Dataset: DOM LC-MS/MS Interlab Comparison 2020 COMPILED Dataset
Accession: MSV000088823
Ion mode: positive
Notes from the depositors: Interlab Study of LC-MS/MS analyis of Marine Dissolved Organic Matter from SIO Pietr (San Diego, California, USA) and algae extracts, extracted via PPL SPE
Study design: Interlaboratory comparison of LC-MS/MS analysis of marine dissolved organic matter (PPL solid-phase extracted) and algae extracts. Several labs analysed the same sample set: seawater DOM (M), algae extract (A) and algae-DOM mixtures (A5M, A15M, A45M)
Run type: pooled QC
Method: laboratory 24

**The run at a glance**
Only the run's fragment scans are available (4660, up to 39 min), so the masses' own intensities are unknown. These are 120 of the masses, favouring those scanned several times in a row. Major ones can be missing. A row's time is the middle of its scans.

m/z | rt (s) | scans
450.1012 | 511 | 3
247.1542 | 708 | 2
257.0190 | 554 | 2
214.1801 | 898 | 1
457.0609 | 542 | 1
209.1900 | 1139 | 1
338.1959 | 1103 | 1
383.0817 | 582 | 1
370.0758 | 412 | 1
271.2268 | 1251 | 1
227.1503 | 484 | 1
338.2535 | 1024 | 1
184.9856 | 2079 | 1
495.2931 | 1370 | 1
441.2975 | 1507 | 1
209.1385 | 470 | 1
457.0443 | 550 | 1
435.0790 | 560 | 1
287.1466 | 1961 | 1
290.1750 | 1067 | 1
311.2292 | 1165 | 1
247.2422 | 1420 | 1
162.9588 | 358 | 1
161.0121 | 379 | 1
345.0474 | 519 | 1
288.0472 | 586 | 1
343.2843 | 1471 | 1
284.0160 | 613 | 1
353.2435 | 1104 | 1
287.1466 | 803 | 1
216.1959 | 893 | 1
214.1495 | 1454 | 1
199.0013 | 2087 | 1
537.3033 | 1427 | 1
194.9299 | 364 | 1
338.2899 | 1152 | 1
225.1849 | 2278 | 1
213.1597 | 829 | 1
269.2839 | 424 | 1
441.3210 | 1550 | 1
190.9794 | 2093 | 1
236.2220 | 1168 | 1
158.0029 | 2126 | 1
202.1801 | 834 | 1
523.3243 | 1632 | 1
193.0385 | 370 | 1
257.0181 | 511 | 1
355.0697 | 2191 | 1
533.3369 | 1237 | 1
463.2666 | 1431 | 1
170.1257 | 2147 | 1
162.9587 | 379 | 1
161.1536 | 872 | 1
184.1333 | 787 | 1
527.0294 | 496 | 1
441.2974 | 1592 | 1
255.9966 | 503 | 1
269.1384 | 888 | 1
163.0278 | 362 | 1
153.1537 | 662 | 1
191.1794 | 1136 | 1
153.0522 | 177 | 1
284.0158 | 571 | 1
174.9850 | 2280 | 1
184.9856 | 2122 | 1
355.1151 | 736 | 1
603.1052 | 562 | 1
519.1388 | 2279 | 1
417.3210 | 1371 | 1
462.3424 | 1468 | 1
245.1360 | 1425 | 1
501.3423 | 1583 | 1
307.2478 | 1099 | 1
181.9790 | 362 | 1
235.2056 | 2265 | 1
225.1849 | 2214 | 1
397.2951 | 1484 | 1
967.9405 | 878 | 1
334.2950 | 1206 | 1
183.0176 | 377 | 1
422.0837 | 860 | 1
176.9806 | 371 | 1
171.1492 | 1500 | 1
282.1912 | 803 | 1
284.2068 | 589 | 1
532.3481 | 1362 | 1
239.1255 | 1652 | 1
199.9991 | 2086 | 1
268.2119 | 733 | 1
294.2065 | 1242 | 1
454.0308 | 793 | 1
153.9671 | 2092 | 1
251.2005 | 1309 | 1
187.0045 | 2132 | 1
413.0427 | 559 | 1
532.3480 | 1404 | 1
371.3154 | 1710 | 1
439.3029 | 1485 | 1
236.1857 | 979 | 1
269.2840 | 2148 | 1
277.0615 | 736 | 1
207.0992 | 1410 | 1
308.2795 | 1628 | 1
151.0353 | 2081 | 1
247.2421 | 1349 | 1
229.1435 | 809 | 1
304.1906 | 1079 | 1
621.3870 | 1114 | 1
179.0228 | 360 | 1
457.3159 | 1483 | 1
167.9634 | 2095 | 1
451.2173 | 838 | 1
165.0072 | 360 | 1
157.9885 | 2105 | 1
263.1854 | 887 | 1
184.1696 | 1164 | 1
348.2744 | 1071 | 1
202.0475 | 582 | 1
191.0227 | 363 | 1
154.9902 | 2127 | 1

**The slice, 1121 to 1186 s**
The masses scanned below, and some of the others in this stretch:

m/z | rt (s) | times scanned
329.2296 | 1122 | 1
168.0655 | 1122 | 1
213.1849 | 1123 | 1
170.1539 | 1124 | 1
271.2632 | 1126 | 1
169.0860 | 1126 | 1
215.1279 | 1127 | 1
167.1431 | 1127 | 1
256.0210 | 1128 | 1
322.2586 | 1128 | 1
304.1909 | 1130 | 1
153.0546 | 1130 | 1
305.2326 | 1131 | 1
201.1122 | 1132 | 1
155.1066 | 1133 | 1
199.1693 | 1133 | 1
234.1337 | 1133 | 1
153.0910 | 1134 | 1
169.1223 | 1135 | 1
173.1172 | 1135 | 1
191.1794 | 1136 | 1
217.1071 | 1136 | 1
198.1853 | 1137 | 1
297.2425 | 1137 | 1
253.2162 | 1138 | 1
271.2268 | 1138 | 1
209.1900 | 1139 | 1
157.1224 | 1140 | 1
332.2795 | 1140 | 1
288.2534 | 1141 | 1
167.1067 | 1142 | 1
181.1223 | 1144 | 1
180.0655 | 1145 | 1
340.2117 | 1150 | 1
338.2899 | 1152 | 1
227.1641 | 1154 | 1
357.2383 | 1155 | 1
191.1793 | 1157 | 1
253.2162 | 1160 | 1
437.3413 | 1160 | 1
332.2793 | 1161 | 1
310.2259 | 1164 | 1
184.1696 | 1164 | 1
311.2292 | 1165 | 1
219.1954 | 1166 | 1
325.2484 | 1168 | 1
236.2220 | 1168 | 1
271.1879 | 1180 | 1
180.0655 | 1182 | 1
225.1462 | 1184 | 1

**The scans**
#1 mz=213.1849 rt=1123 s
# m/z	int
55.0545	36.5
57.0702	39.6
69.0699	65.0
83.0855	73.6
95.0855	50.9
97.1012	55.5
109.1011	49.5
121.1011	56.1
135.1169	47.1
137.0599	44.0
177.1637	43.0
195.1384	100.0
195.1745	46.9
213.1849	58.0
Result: Likely formula C13H24O2 ([M+H]+, ion C13H25O2+).
Peaks: 55.0545 C4H7+; 57.0702 C4H9+; 69.0699 C5H9+; 83.0855 C6H11+; 95.0855 C7H11+; 97.1012 C7H13+; 109.1011 C8H13+; 135.1169 C10H15+; 177.1637 C13H21+ (loss of 2 H2O); 195.1745 C13H23O+ (loss of H2O); 213.1849 precursor

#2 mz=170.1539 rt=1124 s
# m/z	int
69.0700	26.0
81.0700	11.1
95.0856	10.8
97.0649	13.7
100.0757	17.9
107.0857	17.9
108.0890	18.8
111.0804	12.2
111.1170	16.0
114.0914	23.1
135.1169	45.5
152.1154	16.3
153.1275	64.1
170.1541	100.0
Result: Composition C10H20NO+; not identified further.
Peaks: 69.0700 C5H9+; 81.0700 C6H9+ (loss of C4H11NO); 95.0856 C7H11+ (loss of C3H9NO); 97.0649 C6H9O+ (loss of C4H11N); 100.0757 C5H10NO+ (loss of C5H10); 107.0857 C8H11+; 111.0804 C7H11O+ (loss of C3H9N); 111.1170 C8H15+ (loss of C2H5NO); 114.0914 C6H12NO+ (loss of C4H8); 135.1169 C10H15+ (loss of H2O + NH3); 153.1275 C10H17O+ (loss of NH3); 170.1541 precursor

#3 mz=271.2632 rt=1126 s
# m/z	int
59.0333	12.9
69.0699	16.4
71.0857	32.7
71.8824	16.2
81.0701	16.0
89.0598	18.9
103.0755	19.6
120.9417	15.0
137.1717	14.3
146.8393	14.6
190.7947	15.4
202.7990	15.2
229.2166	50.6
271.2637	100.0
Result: Likely formula C17H34O2 ([M+H]+, ion C17H35O2+).
Peaks: 69.0699 C5H9+; 71.0857 C5H11+; 81.0701 C6H9+; 103.0755 C5H11O2+; 229.2166 C14H29O2+ (loss of C3H6); 271.2637 precursor
Ranked candidates for C17H34O2 [M+H]+: 0.36 Isopropyl myristate, CCCCCCCCCCCCCC(=O)OC(C)C; 0.64 other

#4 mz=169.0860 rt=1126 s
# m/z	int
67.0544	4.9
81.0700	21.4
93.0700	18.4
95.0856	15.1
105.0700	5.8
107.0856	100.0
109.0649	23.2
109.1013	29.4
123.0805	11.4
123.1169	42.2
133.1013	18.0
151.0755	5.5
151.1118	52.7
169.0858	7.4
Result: Likely formula C9H12O3 ([M+H]+, ion C9H13O3+).
Peaks: 67.0544 C5H7+; 81.0700 C6H9+ (loss of C3H4O3); 93.0700 C7H9+ (loss of C2H4O3); 95.0856 C7H11+ (loss of C2H2O3); 105.0700 C8H9+ (loss of CH2O2 + H2O); 107.0856 C8H11+ (loss of CH2O3); 109.0649 C7H9O+ (loss of C2H4O2); 123.0805 C8H11O+ (loss of CH2O2); 151.0755 C9H11O2+ (loss of H2O); 169.0858 precursor

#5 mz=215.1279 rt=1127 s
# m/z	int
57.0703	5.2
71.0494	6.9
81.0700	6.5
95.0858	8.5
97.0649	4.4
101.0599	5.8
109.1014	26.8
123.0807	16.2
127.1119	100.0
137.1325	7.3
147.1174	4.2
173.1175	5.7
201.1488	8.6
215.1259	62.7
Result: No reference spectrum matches. Tentative formulas, best first: C11H19O4+ 0.85. If C11H19O4+: fragment formulas: 173.1175 C9H17O3+, 137.1325 C10H17+, 127.1119 C8H15O+, 123.0807 C8H11O+, 109.1014 C8H13+, 101.0599 C5H9O2+, 97.0649 C6H9O+, 95.0858 C7H11+, 81.0700 C6H9+, 71.0494 C4H7O+, 57.0703 C4H9+.

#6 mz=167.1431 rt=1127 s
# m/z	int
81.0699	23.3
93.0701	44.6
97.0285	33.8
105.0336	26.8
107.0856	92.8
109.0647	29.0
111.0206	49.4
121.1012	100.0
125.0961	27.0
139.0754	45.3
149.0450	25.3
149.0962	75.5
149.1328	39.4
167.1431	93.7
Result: Composition C11H19O+; not identified further.
Peaks: 81.0699 C6H9+ (loss of C5H10O); 93.0701 C7H9+ (loss of C4H10O); 107.0856 C8H11+ (loss of C3H8O); 109.0647 C7H9O+ (loss of C4H10); 121.1012 C9H13+ (loss of C2H6O); 125.0961 C8H13O+ (loss of C3H6); 149.1328 C11H17+ (loss of H2O); 167.1431 precursor

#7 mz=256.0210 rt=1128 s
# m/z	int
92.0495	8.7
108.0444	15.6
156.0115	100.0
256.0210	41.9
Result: [M+H]+ of C9H9N3O2S2; best candidate, uncertain: Sulfathiazole, Nc1ccc(S(=O)(=O)Nc2nccs2)cc1.
Peaks: 92.0495 C6H6N+; 108.0444 C6H6NO+; 156.0115 C6H6NO2S+; 256.0210 precursor
Ranked candidates for C9H9N3O2S2 [M+H]+: 0.68 Sulfathiazole, Nc1ccc(S(=O)(=O)Nc2nccs2)cc1; 0.32 other

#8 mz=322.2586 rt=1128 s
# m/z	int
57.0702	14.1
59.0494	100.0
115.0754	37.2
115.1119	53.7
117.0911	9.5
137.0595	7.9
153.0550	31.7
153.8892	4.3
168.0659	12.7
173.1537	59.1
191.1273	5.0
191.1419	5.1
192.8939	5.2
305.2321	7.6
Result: Likely formula C16H32O5 ([M+NH4]+, ion C16H36NO5+).
Peaks: 57.0702 C4H9+; 59.0494 C3H7O+; 115.0754 C6H11O2+; 115.1119 C7H15O+; 117.0911 C6H13O2+; 137.0595 C8H9O2+; 173.1537 C10H21O2+; 191.1273 C9H19O4+; 305.2321 C16H33O5+ (loss of NH3)

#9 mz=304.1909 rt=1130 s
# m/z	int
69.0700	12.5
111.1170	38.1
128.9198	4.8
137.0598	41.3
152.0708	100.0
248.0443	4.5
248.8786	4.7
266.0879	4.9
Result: Composition C18H26NO3+; not identified further.
Peaks: 69.0700 C5H9+; 111.1170 C8H15+; 137.0598 C8H9O2+; 152.0708 C8H10NO2+

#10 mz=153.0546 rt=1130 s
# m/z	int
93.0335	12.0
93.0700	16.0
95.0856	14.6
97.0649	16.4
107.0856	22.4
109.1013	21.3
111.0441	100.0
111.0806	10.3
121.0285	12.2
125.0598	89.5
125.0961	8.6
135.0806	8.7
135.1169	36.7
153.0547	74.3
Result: Composition C8H9O3+; not identified further.
Peaks: 93.0335 C6H5O+ (loss of C2H4O2); 97.0649 C6H9O+ (loss of C2O2); 111.0441 C6H7O2+ (loss of C2H2O); 121.0285 C7H5O2+ (loss of CH4O); 125.0598 C7H9O2+ (loss of CO); 153.0547 precursor

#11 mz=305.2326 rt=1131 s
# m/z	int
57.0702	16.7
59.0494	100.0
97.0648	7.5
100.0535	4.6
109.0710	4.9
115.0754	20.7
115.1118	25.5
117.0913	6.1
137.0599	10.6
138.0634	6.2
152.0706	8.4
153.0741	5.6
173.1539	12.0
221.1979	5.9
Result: Comes out with scan 8, and the two masses fit one molecule, C16H32O5, as [M+NH4]+ there and [M+H]+ here. So this ion is probably C16H33O5+.
Peaks: 57.0702 C4H9+; 59.0494 C3H7O+; 97.0648 C6H9O+; 115.0754 C6H11O2+; 115.1118 C7H15O+; 117.0913 C6H13O2+; 137.0599 C8H9O2+; 173.1539 C10H21O2+

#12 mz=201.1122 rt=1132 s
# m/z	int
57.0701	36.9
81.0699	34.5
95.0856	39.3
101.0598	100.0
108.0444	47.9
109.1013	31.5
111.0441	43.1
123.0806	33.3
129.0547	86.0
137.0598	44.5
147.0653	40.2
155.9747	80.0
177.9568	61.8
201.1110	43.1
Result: Composition C10H17O4+; not identified further.
Peaks: 57.0701 C4H9+; 81.0699 C6H9+; 95.0856 C7H11+; 101.0598 C5H9O2+; 109.1013 C8H13+ (loss of C2H4O4); 111.0441 C6H7O2+ (loss of C4H10O2); 123.0806 C8H11O+ (loss of C2H6O3); 129.0547 C6H9O3+ (loss of C4H8O); 137.0598 C8H9O2+; 147.0653 C6H11O4+ (loss of C4H6); 201.1110 precursor

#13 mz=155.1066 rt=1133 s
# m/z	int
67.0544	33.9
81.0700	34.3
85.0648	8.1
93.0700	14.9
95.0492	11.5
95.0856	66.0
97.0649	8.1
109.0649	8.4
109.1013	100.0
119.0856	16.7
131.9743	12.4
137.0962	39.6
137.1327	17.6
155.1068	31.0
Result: Composition C9H15O2+; not identified further.
Peaks: 67.0544 C5H7+ (loss of C4H8O2); 81.0700 C6H9+ (loss of C3H6O2); 85.0648 C5H9O+ (loss of C4H6O); 93.0700 C7H9+ (loss of C2H6O2); 95.0492 C6H7O+ (loss of C3H8O); 95.0856 C7H11+ (loss of C2H4O2); 97.0649 C6H9O+ (loss of C3H6O); 109.0649 C7H9O+ (loss of C2H6O); 109.1013 C8H13+ (loss of CH2O2); 119.0856 C9H11+ (loss of 2 H2O); 137.0962 C9H13O+ (loss of H2O); 155.1068 precursor

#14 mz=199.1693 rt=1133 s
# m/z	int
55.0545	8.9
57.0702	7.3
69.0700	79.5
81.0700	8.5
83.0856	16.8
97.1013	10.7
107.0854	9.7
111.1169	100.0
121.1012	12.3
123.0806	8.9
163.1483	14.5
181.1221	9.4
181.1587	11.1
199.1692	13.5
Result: Likely formula C12H22O2 ([M+H]+, ion C12H23O2+).
Peaks: 55.0545 C4H7+; 57.0702 C4H9+; 69.0700 C5H9+; 81.0700 C6H9+; 83.0856 C6H11+; 97.1013 C7H13+; 107.0854 C8H11+; 111.1169 C8H15+ (loss of C4H8O2); 121.1012 C9H13+; 163.1483 C12H19+ (loss of 2 H2O); 181.1587 C12H21O+ (loss of H2O); 199.1692 precursor

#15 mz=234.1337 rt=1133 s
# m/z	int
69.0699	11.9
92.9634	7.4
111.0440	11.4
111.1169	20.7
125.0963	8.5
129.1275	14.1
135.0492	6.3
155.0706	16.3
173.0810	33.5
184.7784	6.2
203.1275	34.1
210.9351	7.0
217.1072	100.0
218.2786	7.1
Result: Likely formula C10H16O5 ([M+NH4]+, ion C10H20NO5+).
Peaks: 69.0699 C5H9+; 111.0440 C6H7O2+; 111.1169 C8H15+; 125.0963 C8H13O+; 129.1275 C8H17O+; 155.0706 C8H11O3+; 173.0810 C8H13O4+ (loss of C2H7NO); 217.1072 C10H17O5+ (loss of NH3)
Ranked candidates for C10H16O5 [M+NH4]+: 0.12 Lactone G (AA-DEG), O=C1CCCCC(=O)OCCOCCO1; 0.05 CC1OC2OC3C(C)OC(C)OC3C2O1; 0.04 1,2,3-trioxacyclotridecane-4,13-dione, O=C1CCCCCCCCC(=O)OOO1; 0.04 CC1OC2OC(C)C3OC(C)OC3C2O1; 0.75 other

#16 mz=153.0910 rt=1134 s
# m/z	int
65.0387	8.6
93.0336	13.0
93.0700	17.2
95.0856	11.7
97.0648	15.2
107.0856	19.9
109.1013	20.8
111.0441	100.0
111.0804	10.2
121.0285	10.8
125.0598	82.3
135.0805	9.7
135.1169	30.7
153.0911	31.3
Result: Composition C9H13O2+; not identified further.
Peaks: 65.0387 C5H5+ (loss of C4H8O2); 93.0336 C6H5O+ (loss of C3H8O); 93.0700 C7H9+ (loss of C2H4O2); 95.0856 C7H11+ (loss of C2H2O2); 97.0648 C6H9O+ (loss of C3H4O); 107.0856 C8H11+ (loss of CH2O2); 109.1013 C8H13+ (loss of CO2); 111.0441 C6H7O2+ (loss of C3H6); 111.0804 C7H11O+ (loss of C2H2O); 125.0598 C7H9O2+ (loss of C2H4); 135.0805 C9H11O+ (loss of H2O); 153.0911 precursor

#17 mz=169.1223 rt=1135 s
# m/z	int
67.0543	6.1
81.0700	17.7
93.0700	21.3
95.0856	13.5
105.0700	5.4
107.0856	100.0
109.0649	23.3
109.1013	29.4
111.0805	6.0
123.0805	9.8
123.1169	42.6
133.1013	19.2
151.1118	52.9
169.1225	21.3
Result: Likely formula C10H16O2 ([M+H]+, ion C10H17O2+).
Peaks: 67.0543 C5H7+; 81.0700 C6H9+ (loss of C4H8O2); 93.0700 C7H9+ (loss of C3H8O2); 95.0856 C7H11+ (loss of C3H6O2); 105.0700 C8H9+; 107.0856 C8H11+ (loss of C2H6O2); 109.0649 C7H9O+ (loss of C3H8O); 109.1013 C8H13+ (loss of C2H4O2); 111.0805 C7H11O+ (loss of C3H6O); 123.0805 C8H11O+ (loss of C2H6O); 123.1169 C9H15+ (loss of CH2O2); 133.1013 C10H13+ (loss of 2 H2O); 151.1118 C10H15O+ (loss of H2O); 169.1225 precursor

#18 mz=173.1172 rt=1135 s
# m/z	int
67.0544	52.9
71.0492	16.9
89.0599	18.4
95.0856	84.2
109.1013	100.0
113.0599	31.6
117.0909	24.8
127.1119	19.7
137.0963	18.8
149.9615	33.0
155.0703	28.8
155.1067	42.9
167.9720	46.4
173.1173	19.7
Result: Composition C9H17O3+; not identified further.
Peaks: 67.0544 C5H7+; 71.0492 C4H7O+; 89.0599 C4H9O2+ (loss of C5H8O); 95.0856 C7H11+ (loss of C2H6O3); 109.1013 C8H13+ (loss of CH2O2 + H2O); 113.0599 C6H9O2+ (loss of C3H8O); 117.0909 C6H13O2+ (loss of C3H4O); 127.1119 C8H15O+ (loss of CH2O2); 137.0963 C9H13O+ (loss of 2 H2O); 155.1067 C9H15O2+ (loss of H2O); 173.1173 precursor

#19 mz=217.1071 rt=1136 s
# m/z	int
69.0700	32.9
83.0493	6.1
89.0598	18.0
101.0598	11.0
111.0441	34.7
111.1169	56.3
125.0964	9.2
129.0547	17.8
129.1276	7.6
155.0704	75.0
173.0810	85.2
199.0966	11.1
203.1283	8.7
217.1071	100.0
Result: Tentative composition C10H17O5+.
Peaks: 69.0700 C5H9+; 83.0493 C5H7O+; 89.0598 C4H9O2+; 101.0598 C5H9O2+; 111.0441 C6H7O2+; 111.1169 C8H15+; 125.0964 C8H13O+ (loss of C2H4O4); 129.0547 C6H9O3+ (loss of C4H8O2); 129.1276 C8H17O+ (loss of C2O4); 155.0704 C8H11O3+ (loss of C2H6O2); 173.0810 C8H13O4+ (loss of C2H4O); 199.0966 C10H15O4+ (loss of H2O); 217.1071 precursor

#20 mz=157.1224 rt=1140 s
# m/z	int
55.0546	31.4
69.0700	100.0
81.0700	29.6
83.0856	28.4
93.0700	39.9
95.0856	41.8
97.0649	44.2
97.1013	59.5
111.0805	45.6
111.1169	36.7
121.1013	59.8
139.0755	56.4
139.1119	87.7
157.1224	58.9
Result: Composition C9H17O2+; not identified further.
Peaks: 55.0546 C4H7+; 69.0700 C5H9+ (loss of C4H8O2); 81.0700 C6H9+ (loss of C3H8O2); 83.0856 C6H11+ (loss of C3H6O2); 93.0700 C7H9+; 95.0856 C7H11+ (loss of C2H6O2); 97.0649 C6H9O+ (loss of C3H8O); 97.1013 C7H13+ (loss of C2H4O2); 111.0805 C7H11O+ (loss of C2H6O); 111.1169 C8H15+ (loss of CH2O2); 121.1013 C9H13+ (loss of 2 H2O); 139.1119 C9H15O+ (loss of H2O); 157.1224 precursor

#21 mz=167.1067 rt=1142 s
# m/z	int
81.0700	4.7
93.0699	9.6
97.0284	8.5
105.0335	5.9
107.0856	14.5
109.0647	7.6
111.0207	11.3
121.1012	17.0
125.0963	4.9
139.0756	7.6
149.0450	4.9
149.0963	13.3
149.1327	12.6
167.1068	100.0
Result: Composition C10H15O2+; not identified further. May be an in-source fragment.
Peaks: 81.0700 C6H9+ (loss of C4H6O2); 93.0699 C7H9+ (loss of C3H6O2); 97.0284 C5H5O2+ (loss of C5H10); 105.0335 C7H5O+; 107.0856 C8H11+ (loss of C2H4O2); 109.0647 C7H9O+ (loss of C3H6O); 121.1012 C9H13+ (loss of CH2O2); 125.0963 C8H13O+ (loss of C2H2O); 139.0756 C8H11O2+ (loss of C2H4); 149.0963 C10H13O+ (loss of H2O); 167.1068 precursor

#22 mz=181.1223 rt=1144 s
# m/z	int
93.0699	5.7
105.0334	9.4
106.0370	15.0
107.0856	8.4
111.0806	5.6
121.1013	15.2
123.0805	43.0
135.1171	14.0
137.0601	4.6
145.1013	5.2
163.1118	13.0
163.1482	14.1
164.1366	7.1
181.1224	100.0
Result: Likely formula C11H16O2 ([M+H]+, ion C11H17O2+).
Peaks: 93.0699 C7H9+ (loss of C4H8O2); 107.0856 C8H11+ (loss of C3H6O2); 111.0806 C7H11O+ (loss of C4H6O); 121.1013 C9H13+ (loss of C2H4O2); 123.0805 C8H11O+ (loss of C3H6O); 135.1171 C10H15+ (loss of CH2O2); 137.0601 C8H9O2+ (loss of C3H8); 145.1013 C11H13+ (loss of 2 H2O); 163.1118 C11H15O+ (loss of H2O); 181.1224 precursor

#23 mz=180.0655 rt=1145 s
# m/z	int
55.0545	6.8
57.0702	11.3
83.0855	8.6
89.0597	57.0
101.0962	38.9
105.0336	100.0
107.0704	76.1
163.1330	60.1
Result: Composition C9H10NO3+; not identified further. Much of the strong signal is not assigned to this ion.

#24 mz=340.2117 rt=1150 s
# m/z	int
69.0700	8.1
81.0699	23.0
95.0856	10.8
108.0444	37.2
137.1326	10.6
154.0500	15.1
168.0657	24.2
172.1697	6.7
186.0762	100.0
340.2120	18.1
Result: Likely formula C18H29NO5 ([M+H]+, ion C18H30NO5+).
Peaks: 69.0700 C5H9+; 81.0699 C6H9+; 95.0856 C7H11+; 108.0444 C6H6NO+; 137.1326 C10H17+; 154.0500 C7H8NO3+; 168.0657 C8H10NO3+; 172.1697 C10H22NO+; 186.0762 C8H12NO4+; 340.2120 precursor

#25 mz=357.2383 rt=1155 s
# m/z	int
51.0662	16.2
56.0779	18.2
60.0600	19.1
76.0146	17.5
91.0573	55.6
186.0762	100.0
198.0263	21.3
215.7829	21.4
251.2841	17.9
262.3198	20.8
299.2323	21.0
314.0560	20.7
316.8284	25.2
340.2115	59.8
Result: Appears at about the same time as scan 24, and together they fit one molecule, C18H29NO5, as [M+H]+ there and [M+NH4]+ here. The ion is then C18H33N2O5+.

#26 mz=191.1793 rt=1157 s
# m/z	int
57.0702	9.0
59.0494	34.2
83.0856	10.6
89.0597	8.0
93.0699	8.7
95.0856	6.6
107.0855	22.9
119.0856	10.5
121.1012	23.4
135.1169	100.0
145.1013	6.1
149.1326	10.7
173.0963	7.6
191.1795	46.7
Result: Composition C14H23+; not identified further. This scan alone may not settle the call.
Peaks: 57.0702 C4H9+; 83.0856 C6H11+; 93.0699 C7H9+ (loss of C7H14); 95.0856 C7H11+ (loss of C7H12); 107.0855 C8H11+ (loss of C6H12); 119.0856 C9H11+ (loss of C5H12); 121.1012 C9H13+ (loss of C5H10); 135.1169 C10H15+ (loss of C4H8); 149.1326 C11H17+ (loss of C3H6); 191.1795 precursor
Ranked candidates for C14H24O [M+H-H2O]+: 0.07 C=C(C)CC1(O)C2(C)CCC(C2)C1(C)C; 0.06 2-methyl-4-(2,6,6-trimethylcyclohexen-1-yl)but-3-en-2-ol, CC1=C(C=CC(C)(C)O)C(C)(C)CCC1; 0.03 3,7-dimethyldodeca-1,6,10-trien-3-ol, C=CC(C)(O)CCC=C(C)CCC=CC; 0.84 other

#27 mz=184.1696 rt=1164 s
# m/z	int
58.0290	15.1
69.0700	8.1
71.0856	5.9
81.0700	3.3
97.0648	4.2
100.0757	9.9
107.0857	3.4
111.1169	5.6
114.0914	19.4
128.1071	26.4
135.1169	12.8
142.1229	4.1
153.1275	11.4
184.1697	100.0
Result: Likely the lipid FA 10:1 amide of methylamine (C11H21NO, [M+H]+).
Peaks: 58.0290 C2H4NO+; 69.0700 C5H9+; 71.0856 C5H11+; 81.0700 C6H9+; 97.0648 C6H9O+ (loss of C5H13N); 100.0757 C5H10NO+ (loss of C6H12); 107.0857 C8H11+; 111.1169 C8H15+ (loss of C3H7NO); 114.0914 C6H12NO+ (loss of C5H10); 128.1071 C7H14NO+ (loss of C4H8); 135.1169 C10H15+; 142.1229 C8H16NO+ (loss of C3H6); 153.1275 C10H17O+ (loss of CH5N); 184.1697 precursor

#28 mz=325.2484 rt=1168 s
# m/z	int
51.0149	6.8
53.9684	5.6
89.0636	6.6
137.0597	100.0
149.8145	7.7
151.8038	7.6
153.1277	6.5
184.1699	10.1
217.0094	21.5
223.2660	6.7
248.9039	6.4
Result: [M+NH4]+ of C18H29NO3; probably Dihydrocapsaicin, COc1cc(CNC(=O)CCCCCCC(C)C)ccc1O or a near isomer. Class: Phenols.
Peaks: 137.0597 C8H9O2+; 153.1277 C10H17O+; 184.1699 C11H22NO+
Ranked candidates for C18H29NO3 [M+NH4]+: 0.48 Dihydrocapsaicin, COc1cc(CNC(=O)CCCCCCC(C)C)ccc1O; 0.20 n-vanillyldecanamide, CCCCCCCCCC(=O)NCc1ccc(O)c(OC)c1; 0.10 N-[(4-hydroxy-3-methoxyphenyl)methyl]-7-methylnonanamide, CCC(C)CCCCCC(=O)NCc1ccc(O)c(OC)c1; 0.22 other

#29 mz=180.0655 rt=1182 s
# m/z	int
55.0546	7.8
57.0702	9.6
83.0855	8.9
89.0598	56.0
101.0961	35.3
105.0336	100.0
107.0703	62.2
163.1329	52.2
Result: Composition C9H10NO3+; not identified further.

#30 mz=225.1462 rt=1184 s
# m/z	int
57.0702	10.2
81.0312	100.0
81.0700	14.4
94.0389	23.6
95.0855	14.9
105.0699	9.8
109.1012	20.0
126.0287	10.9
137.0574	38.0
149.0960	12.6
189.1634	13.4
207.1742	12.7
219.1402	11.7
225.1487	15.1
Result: Tentative composition C11H22NaO3+. Another ion of the same compound would help confirm this.
Peaks: 57.0702 C4H9+; 81.0312 C3H6NaO+; 81.0700 C6H9+; 95.0855 C7H11+; 105.0699 C8H9+; 109.1012 C8H13+; 137.0574 C6H10NaO2+ (loss of C5H12O); 225.1487 precursor

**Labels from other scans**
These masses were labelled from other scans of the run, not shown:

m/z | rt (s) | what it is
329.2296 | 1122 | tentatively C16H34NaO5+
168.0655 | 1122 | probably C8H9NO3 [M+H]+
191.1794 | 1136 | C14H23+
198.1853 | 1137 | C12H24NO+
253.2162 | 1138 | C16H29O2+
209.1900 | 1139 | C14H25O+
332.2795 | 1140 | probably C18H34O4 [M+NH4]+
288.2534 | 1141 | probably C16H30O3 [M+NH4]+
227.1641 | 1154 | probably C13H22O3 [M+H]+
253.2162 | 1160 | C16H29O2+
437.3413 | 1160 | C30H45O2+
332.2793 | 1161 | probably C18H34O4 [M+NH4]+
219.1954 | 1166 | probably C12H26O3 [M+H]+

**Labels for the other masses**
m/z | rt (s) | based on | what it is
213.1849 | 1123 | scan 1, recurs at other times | probably C13H24O2 [M+H]+ (perhaps background, or a peak's tail)
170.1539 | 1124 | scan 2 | C10H20NO+
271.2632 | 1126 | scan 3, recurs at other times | probably C17H34O2 [M+H]+ (perhaps background, or a peak's tail)
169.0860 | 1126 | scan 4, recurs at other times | probably C9H12O3 [M+H]+ (perhaps background, or a peak's tail)
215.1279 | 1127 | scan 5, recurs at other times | unlabelled (perhaps background, or a peak's tail)
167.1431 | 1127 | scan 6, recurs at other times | C11H19O+ (perhaps background, or a peak's tail)
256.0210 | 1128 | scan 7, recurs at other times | tentatively Sulfathiazole, C9H9N3O2S2 [M+H]+, often an added standard (perhaps background, or a peak's tail)
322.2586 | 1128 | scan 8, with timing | probably [M+NH4]+ of the molecule that gives 305.2326 (C16H32O5)
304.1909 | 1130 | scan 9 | C18H26NO3+
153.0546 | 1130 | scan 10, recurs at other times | C8H9O3+ (perhaps background, or a peak's tail)
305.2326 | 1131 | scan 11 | probably C16H32O5 [M+H]+
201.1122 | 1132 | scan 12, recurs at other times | C10H17O4+ (perhaps background, or a peak's tail)
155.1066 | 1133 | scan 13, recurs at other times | C9H15O2+ (perhaps background, or a peak's tail)
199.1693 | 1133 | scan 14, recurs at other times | probably C12H22O2 [M+H]+ (perhaps background, or a peak's tail)
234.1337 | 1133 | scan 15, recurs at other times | probably C10H16O5 [M+NH4]+ (perhaps background, or a peak's tail)
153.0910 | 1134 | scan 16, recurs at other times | C9H13O2+ (perhaps background, or a peak's tail)
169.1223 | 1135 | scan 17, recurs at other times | probably C10H16O2 [M+H]+ (perhaps background, or a peak's tail)
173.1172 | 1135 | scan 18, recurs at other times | C9H17O3+ (perhaps background, or a peak's tail)
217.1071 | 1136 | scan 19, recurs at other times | tentatively C10H17O5+ (perhaps background, or a peak's tail)
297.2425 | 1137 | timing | probably [M+H-H2O]+ of the molecule that gives 332.2795 (C18H34O4)
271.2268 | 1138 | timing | probably [M+H]+ of the molecule that gives 288.2534 (C16H30O3)
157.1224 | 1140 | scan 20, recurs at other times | C9H17O2+ (perhaps background, or a peak's tail)
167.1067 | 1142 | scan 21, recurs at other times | C10H15O2+ (perhaps background, or a peak's tail)
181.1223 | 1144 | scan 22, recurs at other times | probably C11H16O2 [M+H]+ (perhaps background, or a peak's tail)
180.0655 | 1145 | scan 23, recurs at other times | probably C9H10NO3+ (the spectrum may be mixed) (perhaps background, or a peak's tail)
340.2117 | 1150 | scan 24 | probably C18H29NO5 [M+H]+
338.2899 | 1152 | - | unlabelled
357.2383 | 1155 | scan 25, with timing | probably [M+NH4]+ of the molecule that gives 340.2117 (C18H29NO5)
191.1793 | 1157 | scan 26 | probably C14H23+
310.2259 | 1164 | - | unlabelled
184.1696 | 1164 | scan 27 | likely FA 10:1 amide of methylamine, C11H21NO [M+H]+
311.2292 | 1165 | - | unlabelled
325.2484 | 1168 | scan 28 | likely Dihydrocapsaicin or an isomer, C18H29NO3 [M+NH4]+
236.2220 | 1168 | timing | probably [M+NH4]+ of the molecule that gives 219.1954 (C12H26O3)
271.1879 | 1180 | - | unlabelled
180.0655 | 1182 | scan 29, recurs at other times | probably C9H10NO3+ (perhaps background, or a peak's tail)
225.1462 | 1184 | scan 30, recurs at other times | tentatively C11H22NaO3+ (perhaps background, or a peak's tail)

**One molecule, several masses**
- At 1131 s, 2 masses probably come from one molecule, C16H32O5: 305.2326 [M+H]+ and 322.2586 [M+NH4]+.
- At 1140 s, 2 masses probably come from one molecule, C18H34O4: 332.2795 [M+NH4]+ and 297.2425 [M+H-H2O]+.
- At 1141 s, 2 masses probably come from one molecule, C16H30O3: 288.2534 [M+NH4]+ and 271.2268 [M+H]+.
- At 1150 s, 2 masses probably come from one molecule, C18H29NO5: 340.2117 [M+H]+ and 357.2383 [M+NH4]+.
- At 1166 s, 2 masses probably come from one molecule, C12H26O3: 219.1954 [M+H]+ and 236.2220 [M+NH4]+.